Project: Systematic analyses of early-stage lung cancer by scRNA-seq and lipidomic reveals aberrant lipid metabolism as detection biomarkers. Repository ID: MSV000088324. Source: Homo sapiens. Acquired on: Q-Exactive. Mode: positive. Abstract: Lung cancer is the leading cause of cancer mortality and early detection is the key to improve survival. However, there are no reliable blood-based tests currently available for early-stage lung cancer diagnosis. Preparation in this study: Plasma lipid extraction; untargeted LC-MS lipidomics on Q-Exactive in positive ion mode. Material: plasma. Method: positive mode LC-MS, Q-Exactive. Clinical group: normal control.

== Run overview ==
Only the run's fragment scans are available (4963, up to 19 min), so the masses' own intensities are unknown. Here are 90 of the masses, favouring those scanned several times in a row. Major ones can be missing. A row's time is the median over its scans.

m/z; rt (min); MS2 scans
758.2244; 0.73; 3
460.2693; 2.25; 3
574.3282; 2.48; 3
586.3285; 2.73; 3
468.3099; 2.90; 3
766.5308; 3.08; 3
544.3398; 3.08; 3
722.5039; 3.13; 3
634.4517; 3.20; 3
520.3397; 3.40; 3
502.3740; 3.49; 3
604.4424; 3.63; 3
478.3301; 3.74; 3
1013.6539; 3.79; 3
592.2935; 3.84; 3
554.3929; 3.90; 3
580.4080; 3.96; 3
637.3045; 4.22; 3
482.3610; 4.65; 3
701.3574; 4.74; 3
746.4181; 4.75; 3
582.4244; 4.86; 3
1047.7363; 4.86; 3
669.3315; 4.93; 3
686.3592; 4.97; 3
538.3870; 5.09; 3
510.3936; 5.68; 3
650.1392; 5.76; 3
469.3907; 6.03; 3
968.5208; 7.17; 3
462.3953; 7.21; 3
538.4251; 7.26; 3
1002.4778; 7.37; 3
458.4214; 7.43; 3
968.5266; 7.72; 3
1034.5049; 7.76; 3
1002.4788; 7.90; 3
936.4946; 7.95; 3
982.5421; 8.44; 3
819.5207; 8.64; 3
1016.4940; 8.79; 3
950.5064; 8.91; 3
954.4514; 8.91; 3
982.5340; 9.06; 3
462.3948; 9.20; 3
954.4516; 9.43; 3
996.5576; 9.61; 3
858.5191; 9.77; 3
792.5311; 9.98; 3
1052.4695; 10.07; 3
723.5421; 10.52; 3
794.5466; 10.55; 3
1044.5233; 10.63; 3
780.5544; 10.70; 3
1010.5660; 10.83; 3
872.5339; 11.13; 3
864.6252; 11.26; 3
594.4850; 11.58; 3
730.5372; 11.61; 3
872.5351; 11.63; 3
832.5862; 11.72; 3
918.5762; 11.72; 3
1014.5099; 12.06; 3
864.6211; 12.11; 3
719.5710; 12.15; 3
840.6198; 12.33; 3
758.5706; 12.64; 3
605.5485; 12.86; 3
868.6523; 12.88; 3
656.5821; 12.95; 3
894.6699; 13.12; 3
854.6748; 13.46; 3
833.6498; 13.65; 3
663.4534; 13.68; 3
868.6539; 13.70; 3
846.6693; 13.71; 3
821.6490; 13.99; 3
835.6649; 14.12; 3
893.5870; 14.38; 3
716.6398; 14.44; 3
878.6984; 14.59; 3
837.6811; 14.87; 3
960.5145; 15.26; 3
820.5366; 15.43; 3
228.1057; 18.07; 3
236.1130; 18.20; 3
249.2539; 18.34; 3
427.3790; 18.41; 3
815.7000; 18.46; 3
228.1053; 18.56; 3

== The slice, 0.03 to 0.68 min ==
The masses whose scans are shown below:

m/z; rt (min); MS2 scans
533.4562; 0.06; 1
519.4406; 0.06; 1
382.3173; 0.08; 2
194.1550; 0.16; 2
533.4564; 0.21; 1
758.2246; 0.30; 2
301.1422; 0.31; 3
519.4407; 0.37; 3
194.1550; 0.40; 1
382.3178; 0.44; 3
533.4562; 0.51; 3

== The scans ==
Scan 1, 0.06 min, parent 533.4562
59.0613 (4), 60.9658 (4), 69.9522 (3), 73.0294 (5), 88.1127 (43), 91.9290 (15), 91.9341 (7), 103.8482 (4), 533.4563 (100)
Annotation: Ion formula C32H62NaO4+; adduct and structure open. Another ion of the same compound would help confirm this.

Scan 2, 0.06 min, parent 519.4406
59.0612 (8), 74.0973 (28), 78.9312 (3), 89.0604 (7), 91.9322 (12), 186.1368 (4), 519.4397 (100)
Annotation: Ion formula C31H60NaO4+; adduct and structure open. Another ion of the same compound would help confirm this.

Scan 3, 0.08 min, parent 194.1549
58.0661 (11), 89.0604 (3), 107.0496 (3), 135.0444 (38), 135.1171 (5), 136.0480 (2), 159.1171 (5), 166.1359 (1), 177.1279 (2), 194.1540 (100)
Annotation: Likely formula C12H19NO ([M+H]+, ion C12H20NO+).

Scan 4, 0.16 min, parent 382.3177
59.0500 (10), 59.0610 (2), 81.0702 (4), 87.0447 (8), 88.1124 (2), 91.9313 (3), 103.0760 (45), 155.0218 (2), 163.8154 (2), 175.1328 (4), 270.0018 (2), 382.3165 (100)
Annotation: Small ions: 88.1124 C5H14N+, 87.0447 C4H7O2+, 81.0702 C6H9+, 59.0500 C3H7O+. No formula scored well. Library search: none.

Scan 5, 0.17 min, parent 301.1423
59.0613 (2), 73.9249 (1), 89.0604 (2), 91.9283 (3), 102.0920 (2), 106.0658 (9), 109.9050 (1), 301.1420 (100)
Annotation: Small ions: 106.0658 C7H8N+, 89.0604 C4H9O2+, 59.0613 C2H7N2+. Possible markers: 89.0604 (polyethylene glycol unit). No formula scored well. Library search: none.

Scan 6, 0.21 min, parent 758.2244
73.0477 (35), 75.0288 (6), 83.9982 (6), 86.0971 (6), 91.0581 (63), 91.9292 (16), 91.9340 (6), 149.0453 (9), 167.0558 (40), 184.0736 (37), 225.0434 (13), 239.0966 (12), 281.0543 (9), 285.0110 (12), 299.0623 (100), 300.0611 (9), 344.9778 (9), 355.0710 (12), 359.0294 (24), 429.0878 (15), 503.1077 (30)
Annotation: Likely siloxane background ion. Estimated probability 0.95.

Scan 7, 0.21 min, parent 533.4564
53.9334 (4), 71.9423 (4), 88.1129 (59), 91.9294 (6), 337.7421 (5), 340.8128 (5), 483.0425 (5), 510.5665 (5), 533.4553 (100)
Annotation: Ion formula C32H62NaO4+; adduct and structure open. Another ion of the same compound would help confirm this.

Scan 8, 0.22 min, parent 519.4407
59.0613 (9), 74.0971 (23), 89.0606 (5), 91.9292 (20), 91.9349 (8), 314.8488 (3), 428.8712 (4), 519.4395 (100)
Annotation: Ion formula C31H60NaO4+; adduct and structure open. Another ion of the same compound would help confirm this.

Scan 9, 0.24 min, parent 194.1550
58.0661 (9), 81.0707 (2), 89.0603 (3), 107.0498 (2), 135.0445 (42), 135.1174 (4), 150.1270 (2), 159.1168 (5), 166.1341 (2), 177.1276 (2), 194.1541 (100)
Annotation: Likely formula C12H19NO ([M+H]+, ion C12H20NO+).

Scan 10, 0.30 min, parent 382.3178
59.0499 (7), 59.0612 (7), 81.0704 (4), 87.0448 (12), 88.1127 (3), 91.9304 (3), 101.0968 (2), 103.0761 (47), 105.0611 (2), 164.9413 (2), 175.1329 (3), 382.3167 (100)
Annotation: Small ions: 88.1127 C5H14N+, 87.0448 C4H7O2+, 81.0704 C6H9+, 59.0612 C2H7N2+, 59.0499 C3H7O+. Ranked ion formulas (unconfirmed): C20H40N5O2+, score 0.33. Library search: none.

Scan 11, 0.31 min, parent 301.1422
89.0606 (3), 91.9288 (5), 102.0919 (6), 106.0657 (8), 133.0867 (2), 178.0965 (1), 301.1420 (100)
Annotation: Small ions: 106.0657 C7H8N+, 89.0606 C4H9O2+. Possible markers: 89.0606 (polyethylene glycol unit). No formula scored well. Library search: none.

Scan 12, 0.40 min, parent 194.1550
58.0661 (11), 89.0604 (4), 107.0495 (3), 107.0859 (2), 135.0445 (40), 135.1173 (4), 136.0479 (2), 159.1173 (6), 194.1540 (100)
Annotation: Likely formula C12H19NO ([M+H]+, ion C12H20NO+).

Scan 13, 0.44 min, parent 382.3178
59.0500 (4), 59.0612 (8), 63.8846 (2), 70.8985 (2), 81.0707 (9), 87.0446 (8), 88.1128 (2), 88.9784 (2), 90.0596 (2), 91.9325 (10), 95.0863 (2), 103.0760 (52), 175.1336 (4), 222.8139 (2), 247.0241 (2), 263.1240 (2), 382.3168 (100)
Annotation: Small ions: 87.0446 C4H7O2+, 81.0707 C6H9+, 59.0612 C2H7N2+, 59.0500 C3H7O+. No formula scored well. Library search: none.

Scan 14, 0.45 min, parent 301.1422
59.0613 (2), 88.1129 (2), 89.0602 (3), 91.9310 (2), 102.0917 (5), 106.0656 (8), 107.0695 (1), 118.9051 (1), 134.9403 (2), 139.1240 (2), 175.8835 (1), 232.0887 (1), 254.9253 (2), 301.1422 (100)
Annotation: Small ions: 139.1240 C8H15N2+, 106.0656 C7H8N+, 89.0602 C4H9O2+, 88.1129 C5H14N+, 59.0613 C2H7N2+. Possible markers: 89.0602 (polyethylene glycol unit). No formula scored well. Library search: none.

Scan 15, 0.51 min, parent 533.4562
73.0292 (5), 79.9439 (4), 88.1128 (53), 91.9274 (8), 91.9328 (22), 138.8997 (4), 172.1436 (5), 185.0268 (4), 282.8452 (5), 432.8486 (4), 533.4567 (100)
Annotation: Ion formula C32H62NaO4+; adduct and structure open. Another ion of the same compound would help confirm this.

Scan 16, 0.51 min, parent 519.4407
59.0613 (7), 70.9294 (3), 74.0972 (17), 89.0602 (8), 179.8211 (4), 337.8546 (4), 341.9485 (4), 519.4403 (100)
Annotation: Best ion formula, uncertain: C31H60NaO4+. Another ion of the same compound would help confirm this.

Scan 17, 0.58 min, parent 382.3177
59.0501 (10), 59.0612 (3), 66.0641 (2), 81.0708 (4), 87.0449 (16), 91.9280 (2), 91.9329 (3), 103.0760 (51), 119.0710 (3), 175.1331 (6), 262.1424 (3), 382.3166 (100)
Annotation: Small ions: 119.0710 C5H11O3+, 87.0449 C4H7O2+, 81.0708 C6H9+, 59.0612 C2H7N2+, 59.0501 C3H7O+. Ranked ion formulas (unconfirmed): C20H40N5O2+, score 0.34. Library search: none.

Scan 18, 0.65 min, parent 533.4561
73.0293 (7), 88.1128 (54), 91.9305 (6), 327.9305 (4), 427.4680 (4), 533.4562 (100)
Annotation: Ion formula C32H62NaO4+; adduct and structure open. Another ion of the same compound would help confirm this.

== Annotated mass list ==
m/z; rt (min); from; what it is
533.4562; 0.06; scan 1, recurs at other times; probably C32H62NaO4+ (perhaps background, or a peak's tail)
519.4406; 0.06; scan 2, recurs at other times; probably C31H60NaO4+ (perhaps background, or a peak's tail)
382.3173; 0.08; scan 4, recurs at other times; unlabelled (perhaps background, or a peak's tail)
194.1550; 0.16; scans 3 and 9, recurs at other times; probably C12H19NO [M+H]+ (perhaps background, or a peak's tail)
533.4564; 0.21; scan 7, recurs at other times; probably C32H62NaO4+ (perhaps background, or a peak's tail)
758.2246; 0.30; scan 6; probably a siloxane background ion
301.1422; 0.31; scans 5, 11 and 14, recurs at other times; unlabelled (perhaps background, or a peak's tail)
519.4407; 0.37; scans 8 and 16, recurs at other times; probably C31H60NaO4+ (perhaps background, or a peak's tail)
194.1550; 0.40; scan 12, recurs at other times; probably C12H19NO [M+H]+ (perhaps background, or a peak's tail)
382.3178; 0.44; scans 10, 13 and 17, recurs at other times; unlabelled (perhaps background, or a peak's tail)
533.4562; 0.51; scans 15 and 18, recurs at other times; probably C32H62NaO4+ (perhaps background, or a peak's tail)